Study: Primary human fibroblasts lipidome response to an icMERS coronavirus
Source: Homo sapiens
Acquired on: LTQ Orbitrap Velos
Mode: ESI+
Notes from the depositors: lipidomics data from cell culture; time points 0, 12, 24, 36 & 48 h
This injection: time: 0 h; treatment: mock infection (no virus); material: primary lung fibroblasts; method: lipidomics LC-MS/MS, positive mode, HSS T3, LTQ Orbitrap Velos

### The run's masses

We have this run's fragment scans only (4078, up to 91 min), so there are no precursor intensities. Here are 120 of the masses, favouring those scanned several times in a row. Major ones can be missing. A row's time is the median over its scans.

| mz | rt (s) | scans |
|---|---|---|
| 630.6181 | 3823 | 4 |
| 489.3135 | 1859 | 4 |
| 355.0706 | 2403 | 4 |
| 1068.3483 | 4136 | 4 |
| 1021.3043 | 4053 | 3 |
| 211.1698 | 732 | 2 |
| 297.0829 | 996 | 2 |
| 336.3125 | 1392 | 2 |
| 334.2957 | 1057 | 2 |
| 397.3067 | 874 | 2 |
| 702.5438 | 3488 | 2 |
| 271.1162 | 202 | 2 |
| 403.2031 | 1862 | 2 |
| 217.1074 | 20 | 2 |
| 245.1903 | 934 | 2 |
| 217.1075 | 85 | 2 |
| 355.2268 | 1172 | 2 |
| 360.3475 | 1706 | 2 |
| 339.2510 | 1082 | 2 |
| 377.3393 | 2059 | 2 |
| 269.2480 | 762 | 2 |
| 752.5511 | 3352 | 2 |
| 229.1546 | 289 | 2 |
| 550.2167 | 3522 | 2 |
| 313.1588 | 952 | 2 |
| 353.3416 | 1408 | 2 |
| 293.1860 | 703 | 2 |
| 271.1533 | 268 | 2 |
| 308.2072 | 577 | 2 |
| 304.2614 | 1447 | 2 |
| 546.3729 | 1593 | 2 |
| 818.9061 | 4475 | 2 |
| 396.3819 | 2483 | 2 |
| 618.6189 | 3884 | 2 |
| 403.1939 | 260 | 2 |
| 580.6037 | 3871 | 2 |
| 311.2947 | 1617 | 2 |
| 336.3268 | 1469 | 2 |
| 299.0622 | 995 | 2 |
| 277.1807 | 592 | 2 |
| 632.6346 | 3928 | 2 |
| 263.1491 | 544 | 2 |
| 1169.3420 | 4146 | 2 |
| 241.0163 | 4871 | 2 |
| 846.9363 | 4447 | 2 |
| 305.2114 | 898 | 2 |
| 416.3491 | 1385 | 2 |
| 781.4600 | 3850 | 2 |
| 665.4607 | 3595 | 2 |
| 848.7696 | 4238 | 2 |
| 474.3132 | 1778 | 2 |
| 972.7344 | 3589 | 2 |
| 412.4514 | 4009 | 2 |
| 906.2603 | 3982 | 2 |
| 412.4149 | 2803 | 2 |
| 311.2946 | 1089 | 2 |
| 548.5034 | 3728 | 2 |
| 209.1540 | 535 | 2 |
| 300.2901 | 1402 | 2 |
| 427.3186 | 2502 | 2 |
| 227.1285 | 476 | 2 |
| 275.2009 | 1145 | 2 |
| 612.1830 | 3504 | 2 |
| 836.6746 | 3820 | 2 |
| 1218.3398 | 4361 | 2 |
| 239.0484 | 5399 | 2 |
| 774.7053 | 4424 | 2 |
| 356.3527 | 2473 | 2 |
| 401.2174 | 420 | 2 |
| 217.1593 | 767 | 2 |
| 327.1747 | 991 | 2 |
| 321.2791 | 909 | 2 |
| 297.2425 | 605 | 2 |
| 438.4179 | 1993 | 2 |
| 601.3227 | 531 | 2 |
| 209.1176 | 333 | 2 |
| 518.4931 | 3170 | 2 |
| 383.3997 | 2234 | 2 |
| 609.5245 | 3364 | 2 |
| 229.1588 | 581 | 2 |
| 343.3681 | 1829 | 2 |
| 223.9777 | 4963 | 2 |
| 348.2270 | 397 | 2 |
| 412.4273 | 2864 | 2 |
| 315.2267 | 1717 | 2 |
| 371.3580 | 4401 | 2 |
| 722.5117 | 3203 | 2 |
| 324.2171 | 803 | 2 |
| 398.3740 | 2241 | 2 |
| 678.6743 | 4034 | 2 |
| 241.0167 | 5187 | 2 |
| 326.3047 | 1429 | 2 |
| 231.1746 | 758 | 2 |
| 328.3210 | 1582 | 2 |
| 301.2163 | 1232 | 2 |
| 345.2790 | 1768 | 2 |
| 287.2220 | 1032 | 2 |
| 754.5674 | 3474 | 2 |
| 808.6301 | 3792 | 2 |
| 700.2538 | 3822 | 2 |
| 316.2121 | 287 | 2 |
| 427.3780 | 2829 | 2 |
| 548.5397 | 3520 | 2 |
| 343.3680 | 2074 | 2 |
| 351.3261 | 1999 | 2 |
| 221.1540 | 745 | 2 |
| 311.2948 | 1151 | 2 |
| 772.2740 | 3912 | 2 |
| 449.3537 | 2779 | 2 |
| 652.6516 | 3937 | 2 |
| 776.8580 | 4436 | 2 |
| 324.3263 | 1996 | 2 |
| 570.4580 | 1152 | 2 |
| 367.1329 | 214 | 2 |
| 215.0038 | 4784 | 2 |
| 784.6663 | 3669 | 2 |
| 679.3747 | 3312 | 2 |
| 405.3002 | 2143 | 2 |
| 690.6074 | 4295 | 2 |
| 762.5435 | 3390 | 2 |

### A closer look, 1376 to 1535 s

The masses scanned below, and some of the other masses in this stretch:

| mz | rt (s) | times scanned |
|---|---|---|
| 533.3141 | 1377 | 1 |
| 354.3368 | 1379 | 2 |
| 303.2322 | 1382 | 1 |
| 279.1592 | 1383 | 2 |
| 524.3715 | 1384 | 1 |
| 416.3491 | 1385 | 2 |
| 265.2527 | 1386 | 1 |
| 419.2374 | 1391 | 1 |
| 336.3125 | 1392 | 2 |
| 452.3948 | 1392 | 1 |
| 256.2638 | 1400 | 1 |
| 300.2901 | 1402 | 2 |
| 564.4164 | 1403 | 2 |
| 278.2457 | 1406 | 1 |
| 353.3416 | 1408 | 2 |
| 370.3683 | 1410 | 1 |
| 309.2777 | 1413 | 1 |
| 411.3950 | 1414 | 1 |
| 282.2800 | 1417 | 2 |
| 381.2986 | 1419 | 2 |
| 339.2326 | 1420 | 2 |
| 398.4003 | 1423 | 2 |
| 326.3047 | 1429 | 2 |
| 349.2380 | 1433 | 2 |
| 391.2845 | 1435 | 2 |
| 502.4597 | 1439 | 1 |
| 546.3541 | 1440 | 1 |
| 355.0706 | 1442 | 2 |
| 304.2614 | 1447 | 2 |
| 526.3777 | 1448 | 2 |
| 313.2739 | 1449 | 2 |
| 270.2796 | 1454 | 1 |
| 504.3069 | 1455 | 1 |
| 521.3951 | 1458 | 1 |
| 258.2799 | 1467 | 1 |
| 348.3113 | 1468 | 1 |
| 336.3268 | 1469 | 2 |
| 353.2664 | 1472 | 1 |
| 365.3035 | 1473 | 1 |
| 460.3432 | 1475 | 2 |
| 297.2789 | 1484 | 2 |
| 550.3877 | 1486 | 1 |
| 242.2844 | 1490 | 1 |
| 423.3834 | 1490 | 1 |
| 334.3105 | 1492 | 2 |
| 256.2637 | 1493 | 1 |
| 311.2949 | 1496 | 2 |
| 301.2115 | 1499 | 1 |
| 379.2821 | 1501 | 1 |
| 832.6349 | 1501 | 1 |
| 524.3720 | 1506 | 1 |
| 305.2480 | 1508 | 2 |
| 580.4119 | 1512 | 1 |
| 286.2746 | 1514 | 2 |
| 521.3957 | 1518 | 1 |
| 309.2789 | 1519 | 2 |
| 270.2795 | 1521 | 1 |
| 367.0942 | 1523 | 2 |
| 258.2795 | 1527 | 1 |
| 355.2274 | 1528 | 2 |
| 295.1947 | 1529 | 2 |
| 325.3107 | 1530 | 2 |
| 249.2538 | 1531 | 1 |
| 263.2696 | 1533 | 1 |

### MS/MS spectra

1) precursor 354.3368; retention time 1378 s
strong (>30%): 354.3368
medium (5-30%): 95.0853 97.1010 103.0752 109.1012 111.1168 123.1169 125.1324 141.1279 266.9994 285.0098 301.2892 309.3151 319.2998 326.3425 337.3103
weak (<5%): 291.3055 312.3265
Tentative composition C22H44NO2+.
Peaks: 95.0853 = C7H11+; 97.1010 = C7H13+; 103.0752 = C5H11O2+; 109.1012 = C8H13+; 111.1168 = C8H15+; 123.1169 = C9H15+; 125.1324 = C9H17+; 141.1279 = C9H17O+; 291.3055 = C21H39+ loss of CH5NO2; 301.2892 = C22H37+ loss of 2 H2O + NH3; 309.3151 = C21H41O+ loss of CH3NO; 312.3265 = C20H42NO+ loss of C2H2O; 319.2998 = C22H39O+ loss of H2O + NH3; 326.3425 = C21H44NO+ loss of CO; 337.3103 = C22H41O2+ loss of NH3; 354.3368 = C22H44NO2+ precursor

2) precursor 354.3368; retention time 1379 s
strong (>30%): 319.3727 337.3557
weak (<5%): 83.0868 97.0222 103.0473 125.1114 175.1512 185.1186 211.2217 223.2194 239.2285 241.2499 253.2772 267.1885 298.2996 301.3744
Tentative composition C22H44NO2+. Some main peaks are unassigned, so the spectrum may be mixed.

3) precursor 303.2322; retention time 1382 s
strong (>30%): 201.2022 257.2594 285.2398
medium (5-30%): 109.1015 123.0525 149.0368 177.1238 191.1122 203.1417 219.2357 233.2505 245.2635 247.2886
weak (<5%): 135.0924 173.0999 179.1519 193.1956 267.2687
Ion formula C20H31O2+; adduct and structure open. A better scan would help confirm this. Some main peaks are unassigned, so the spectrum may be mixed.

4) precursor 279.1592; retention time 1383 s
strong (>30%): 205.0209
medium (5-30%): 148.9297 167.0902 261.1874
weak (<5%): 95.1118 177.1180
Ion formula C16H23O4+; adduct and structure open. A better scan would help confirm this. Some main peaks are unassigned, so the spectrum may be mixed.

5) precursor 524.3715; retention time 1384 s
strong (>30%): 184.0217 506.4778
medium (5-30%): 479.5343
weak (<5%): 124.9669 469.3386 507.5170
Ion formula C26H55NO7P+; adduct and structure open. A better scan would help confirm this. Some main peaks are unassigned, so the spectrum may be mixed.

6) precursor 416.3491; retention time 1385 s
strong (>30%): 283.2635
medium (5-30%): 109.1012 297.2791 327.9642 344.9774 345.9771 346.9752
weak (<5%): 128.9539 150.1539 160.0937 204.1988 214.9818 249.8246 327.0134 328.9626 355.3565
Low-mass fragments fit 109.1012 C8H13+. Candidate ion formulas, none certain: C22H46N3O4+, score 0.09.

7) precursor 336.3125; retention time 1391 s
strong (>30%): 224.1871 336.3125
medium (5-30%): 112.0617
C19H38N5+; most likely C19H37N5 as [M+H]+. No structure assigned.
Peaks: 224.1871 = C11H22N5+; 336.3125 = C19H38N5+ precursor
Structure candidates for C19H37N5 [M+H]+, most likely first: 0.22 2-N,4-N-bis(2-ethylhexyl)-1,3,5-triazine-2,4-diamine, CCCCC(CC)CNc1ncnc(NCC(CC)CCCC)n1; 0.05 2-N,2-N-dioctyl-1,3,5-triazine-2,4-diamine, CCCCCCCCN(CCCCCCCC)c1ncnc(N)n1; 0.05 CC(C)(C)CC(C)(C)Nc1ncnc(NC(C)(C)CC(C)(C)C)n1; 0.04 CCC(C)(C)C(C)(C)Nc1ncnc(NC(C)(C)C(C)(C)CC)n1; 0.64 none of these

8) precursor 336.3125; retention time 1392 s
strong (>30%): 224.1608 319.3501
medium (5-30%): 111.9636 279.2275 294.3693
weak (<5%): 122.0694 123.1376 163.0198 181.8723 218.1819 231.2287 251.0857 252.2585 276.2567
Tentative composition C19H38N5+. A better scan would help confirm this. Some main peaks are unassigned, so the spectrum may be mixed.

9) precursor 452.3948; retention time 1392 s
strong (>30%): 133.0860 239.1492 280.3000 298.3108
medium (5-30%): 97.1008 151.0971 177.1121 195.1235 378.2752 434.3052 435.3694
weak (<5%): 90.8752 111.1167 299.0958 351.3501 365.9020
Tentative composition C24H54NO6+.
Peaks: 97.1008 = C7H13+; 111.1167 = C8H15+; 151.0971 = C6H15O4+; 195.1235 = C8H19O5+; 239.1492 = C10H23O6+; 435.3694 = C24H51O6+ loss of NH3

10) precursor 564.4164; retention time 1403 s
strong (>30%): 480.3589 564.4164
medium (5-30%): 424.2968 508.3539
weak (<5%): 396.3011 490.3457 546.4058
Tentative composition C35H54N3O3+.
Peaks: 424.2968 = C26H38N3O2+; 480.3589 = C30H46N3O2+ loss of C5H8O; 508.3539 = C31H46N3O3+ loss of C4H8; 564.4164 = C35H54N3O3+ precursor

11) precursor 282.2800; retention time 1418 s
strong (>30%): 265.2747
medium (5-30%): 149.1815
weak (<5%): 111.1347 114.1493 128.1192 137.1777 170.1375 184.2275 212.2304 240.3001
Tentative composition C18H36NO+. A better scan would help confirm this.

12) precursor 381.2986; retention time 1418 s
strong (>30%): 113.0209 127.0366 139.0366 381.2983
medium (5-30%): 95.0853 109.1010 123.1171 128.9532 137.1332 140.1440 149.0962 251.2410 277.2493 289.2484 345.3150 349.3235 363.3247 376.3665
Low-mass fragments fit 140.1440 C9H18N+, 137.1332 C10H17+, 123.1171 C9H15+, 109.1010 C8H13+, 95.0853 C7H11+.

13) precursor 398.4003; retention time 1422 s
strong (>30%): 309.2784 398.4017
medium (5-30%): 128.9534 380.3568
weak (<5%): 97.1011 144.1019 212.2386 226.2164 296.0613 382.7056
Tentative composition C25H52NO2+. A better scan would help confirm this.

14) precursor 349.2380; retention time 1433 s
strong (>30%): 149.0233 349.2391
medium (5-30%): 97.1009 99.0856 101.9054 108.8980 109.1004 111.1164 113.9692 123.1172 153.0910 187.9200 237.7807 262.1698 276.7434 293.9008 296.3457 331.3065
Tentative composition C21H33O4+.
Peaks: 97.1009 = C7H13+; 109.1004 = C8H13+; 111.1164 = C8H15+; 123.1172 = C9H15+; 149.0233 = C8H5O3+; 153.0910 = C9H13O2+; 349.2391 = C21H33O4+ precursor
Structure candidates for C21H32O4 [M+H]+, most likely first: 0.11 2-tridecoxycarbonylbenzoic acid, CCCCCCCCCCCCCOC(=O)c1ccccc1C(=O)O; 0.04 2-(2,10-dimethylundecan-4-yloxycarbonyl)benzoic acid, CC(C)CCCCCC(CC(C)C)OC(=O)c1ccccc1C(=O)O; 0.04 2-(3,10-dimethylundecan-4-yloxycarbonyl)benzoic acid, CCC(C)C(CCCCCC(C)C)OC(=O)c1ccccc1C(=O)O; 0.04 2-(11-methyldodecan-5-yloxycarbonyl)benzoic acid, CCCCC(CCCCCC(C)C)OC(=O)c1ccccc1C(=O)O; 0.04 2-(11-methyldodecoxycarbonyl)benzoic acid, CC(C)CCCCCCCCCCOC(=O)c1ccccc1C(=O)O; 0.73 none of these

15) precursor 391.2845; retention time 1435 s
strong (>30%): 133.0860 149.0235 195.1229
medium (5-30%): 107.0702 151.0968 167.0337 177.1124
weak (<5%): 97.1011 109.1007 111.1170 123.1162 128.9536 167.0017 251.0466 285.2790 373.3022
Tentative composition C24H39O4+.
Peaks: 97.1011 = C7H13+; 107.0702 = C4H11O3+; 111.1170 = C8H15+; 149.0235 = C8H5O3+; 151.0968 = C6H15O4+; 167.0337 = C8H7O4+

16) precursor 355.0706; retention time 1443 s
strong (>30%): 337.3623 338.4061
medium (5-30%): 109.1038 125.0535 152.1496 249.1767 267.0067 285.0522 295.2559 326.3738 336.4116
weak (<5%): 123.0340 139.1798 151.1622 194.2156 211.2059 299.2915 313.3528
Likely siloxane background ion. A better scan would help confirm this.

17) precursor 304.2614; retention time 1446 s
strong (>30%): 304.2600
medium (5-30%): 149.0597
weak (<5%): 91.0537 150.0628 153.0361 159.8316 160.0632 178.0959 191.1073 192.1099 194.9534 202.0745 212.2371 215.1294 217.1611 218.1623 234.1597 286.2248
Ion formula C18H35NNaO+; adduct and structure open. Another ion of the same compound would help confirm this.

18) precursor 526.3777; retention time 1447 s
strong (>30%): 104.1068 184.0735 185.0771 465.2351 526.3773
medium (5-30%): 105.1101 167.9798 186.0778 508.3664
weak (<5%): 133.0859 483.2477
Ion formula C26H55NO7P+; adduct and structure open. The selected precursor is its M+2 isotope peak.

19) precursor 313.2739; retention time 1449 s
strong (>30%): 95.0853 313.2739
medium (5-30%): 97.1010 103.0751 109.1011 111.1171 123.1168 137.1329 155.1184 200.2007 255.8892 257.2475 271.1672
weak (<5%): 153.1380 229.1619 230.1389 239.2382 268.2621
Tentatively the lipid MG 16:0 (C19H38O4, [M+H-H2O]+).
Peaks: 95.0853 = C7H11+; 97.1010 = C7H13+; 103.0751 = C5H11O2+; 109.1011 = C8H13+; 111.1171 = C8H15+; 123.1168 = C9H15+; 137.1329 = C10H17+; 239.2382 = C16H31O+ loss of C3H6O2; 257.2475 = C16H33O2+ loss of C3H4O; 313.2739 = C19H37O3+ precursor

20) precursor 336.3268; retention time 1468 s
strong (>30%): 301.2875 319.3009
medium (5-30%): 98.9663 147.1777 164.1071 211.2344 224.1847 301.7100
Tentative composition C22H42NO+.

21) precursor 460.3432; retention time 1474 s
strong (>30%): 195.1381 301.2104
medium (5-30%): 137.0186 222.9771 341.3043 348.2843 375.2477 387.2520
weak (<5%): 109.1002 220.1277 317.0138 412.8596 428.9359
Tentative composition C28H46NO4+. A better scan would help confirm this.
Peaks: 195.1381 = C12H19O2+; 341.3043 = C21H41O3+; 387.2520 = C24H35O4+ loss of C4H11N

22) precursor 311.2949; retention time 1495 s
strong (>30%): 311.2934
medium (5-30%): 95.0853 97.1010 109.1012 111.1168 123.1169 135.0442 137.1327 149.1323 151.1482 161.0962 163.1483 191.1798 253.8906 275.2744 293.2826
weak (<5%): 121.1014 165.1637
C20H39O2+; most likely C20H38O2 as [M+H]+. No structure assigned.
Peaks: 95.0853 = C7H11+; 97.1010 = C7H13+; 109.1012 = C8H13+; 111.1168 = C8H15+; 121.1014 = C9H13+; 123.1169 = C9H15+; 137.1327 = C10H17+; 149.1323 = C11H17+; 151.1482 = C11H19+; 163.1483 = C12H19+; 165.1637 = C12H21+; 275.2744 = C20H35+ loss of 2 H2O; 293.2826 = C20H37O+ loss of H2O; 311.2934 = C20H39O2+ precursor

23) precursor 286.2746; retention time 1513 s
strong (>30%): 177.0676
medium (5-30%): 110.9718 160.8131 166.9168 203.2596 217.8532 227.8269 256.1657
Tentative composition C17H36NO2+.

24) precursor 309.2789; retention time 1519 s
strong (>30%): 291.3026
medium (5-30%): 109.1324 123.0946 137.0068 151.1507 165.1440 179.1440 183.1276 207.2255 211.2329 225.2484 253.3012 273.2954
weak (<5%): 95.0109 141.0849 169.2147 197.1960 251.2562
Tentative composition C20H37O2+. Some main peaks are unassigned, so the spectrum may be mixed.

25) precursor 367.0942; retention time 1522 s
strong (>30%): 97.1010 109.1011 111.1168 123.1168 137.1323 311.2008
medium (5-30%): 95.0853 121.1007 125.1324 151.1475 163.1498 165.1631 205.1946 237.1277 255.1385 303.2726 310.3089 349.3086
Low-mass fragments fit 165.1631 C12H21+, 151.1475 C11H19+, 137.1323 C10H17+, 125.1324 C9H17+, 123.1168 C9H15+, 121.1007 C9H13+, 111.1168 C8H15+, 109.1011 C8H13+, 97.1010 C7H13+, 95.0853 C7H11+.

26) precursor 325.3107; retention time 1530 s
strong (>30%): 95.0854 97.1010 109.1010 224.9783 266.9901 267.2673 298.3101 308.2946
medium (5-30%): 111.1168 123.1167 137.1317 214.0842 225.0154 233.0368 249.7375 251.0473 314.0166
Tentative composition C21H41O2+. A better scan would help confirm this.

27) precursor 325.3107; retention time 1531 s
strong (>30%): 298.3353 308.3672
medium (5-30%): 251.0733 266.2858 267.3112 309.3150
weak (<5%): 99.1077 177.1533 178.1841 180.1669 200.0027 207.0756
Ion formula C21H41O2+; adduct and structure open. A better scan would help confirm this. Some main peaks are unassigned, so the spectrum may be mixed.

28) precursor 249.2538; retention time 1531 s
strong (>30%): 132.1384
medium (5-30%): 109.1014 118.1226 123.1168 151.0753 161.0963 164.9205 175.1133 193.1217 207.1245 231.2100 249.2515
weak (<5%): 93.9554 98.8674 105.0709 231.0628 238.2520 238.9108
Low-mass fragments fit 132.1384 C7H18NO+, 118.1226 C6H16NO+.

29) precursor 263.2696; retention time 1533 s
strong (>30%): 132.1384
Tentative composition C14H35N2O2+.
Peaks: 132.1384 = C7H18NO+

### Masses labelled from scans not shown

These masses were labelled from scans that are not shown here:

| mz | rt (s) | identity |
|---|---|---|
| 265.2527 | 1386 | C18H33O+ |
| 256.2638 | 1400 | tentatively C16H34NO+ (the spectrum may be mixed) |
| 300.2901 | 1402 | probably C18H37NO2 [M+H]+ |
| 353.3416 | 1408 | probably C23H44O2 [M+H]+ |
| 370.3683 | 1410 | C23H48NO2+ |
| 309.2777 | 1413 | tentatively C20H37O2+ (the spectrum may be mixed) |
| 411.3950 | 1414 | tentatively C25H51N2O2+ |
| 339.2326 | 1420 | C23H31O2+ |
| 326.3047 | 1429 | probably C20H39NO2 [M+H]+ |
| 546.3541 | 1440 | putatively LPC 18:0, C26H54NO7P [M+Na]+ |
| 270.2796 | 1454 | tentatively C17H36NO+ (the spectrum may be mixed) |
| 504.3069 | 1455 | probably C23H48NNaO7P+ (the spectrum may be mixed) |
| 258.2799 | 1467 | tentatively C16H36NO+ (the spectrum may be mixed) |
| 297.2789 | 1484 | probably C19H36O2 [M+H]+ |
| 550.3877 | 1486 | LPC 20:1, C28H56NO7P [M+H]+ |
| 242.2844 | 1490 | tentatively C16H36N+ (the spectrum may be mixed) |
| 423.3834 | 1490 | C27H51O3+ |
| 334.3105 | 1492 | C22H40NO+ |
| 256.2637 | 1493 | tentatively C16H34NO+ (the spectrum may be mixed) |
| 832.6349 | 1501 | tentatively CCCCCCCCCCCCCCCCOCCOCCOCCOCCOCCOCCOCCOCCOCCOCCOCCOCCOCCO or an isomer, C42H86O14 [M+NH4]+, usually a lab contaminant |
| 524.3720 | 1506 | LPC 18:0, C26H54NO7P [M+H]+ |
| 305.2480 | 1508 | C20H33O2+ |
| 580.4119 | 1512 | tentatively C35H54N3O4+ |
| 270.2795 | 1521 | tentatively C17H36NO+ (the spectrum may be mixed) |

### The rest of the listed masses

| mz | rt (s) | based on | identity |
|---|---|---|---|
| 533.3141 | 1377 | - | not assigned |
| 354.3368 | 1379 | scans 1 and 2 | tentatively C22H44NO2+ |
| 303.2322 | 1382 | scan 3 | probably C20H31O2+ (the spectrum may be mixed) |
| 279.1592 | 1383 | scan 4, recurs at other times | probably C16H23O4+ (the spectrum may be mixed) (perhaps background, or a peak's tail) |
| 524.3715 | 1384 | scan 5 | probably C26H55NO7P+ (the spectrum may be mixed) |
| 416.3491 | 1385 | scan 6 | not assigned |
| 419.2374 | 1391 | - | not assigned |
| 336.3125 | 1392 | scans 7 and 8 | probably C19H37N5 [M+H]+ |
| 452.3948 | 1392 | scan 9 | tentatively C24H54NO6+ |
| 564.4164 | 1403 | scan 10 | tentatively C35H54N3O3+ |
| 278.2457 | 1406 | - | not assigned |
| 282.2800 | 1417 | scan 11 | tentatively C18H36NO+ |
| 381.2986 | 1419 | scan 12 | not assigned |
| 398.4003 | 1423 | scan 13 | tentatively C25H52NO2+ |
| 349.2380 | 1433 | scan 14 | tentatively C21H33O4+ |
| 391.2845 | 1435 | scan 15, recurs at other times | tentatively C24H39O4+ (perhaps background, or a peak's tail) |
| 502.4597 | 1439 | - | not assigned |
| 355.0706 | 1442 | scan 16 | probably a siloxane background ion |
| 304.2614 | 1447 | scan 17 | probably C18H35NNaO+ |
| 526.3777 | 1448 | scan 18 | perhaps an isotope peak of C26H55NO7P+ |
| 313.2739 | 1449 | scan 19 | tentatively MG 16:0, C19H38O4 [M+H-H2O]+ |
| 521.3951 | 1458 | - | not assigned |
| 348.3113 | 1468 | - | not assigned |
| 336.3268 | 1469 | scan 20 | tentatively C22H42NO+ |
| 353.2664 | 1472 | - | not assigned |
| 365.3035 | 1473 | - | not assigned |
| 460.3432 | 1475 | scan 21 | tentatively C28H46NO4+ |
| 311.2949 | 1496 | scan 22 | probably C20H38O2 [M+H]+ |
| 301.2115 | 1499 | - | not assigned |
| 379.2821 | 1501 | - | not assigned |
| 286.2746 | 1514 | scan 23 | tentatively C17H36NO2+ |
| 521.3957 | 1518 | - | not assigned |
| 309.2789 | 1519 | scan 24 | tentatively C20H37O2+ (the spectrum may be mixed) |
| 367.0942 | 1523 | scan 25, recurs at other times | not assigned (perhaps background, or a peak's tail) |
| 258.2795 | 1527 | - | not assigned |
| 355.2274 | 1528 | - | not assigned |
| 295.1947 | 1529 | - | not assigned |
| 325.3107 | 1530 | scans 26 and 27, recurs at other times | tentatively C21H41O2+ (perhaps background, or a peak's tail) |
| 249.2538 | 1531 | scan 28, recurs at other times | not assigned (perhaps background, or a peak's tail) |
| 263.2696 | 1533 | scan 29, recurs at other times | tentatively C14H35N2O2+ (perhaps background, or a peak's tail) |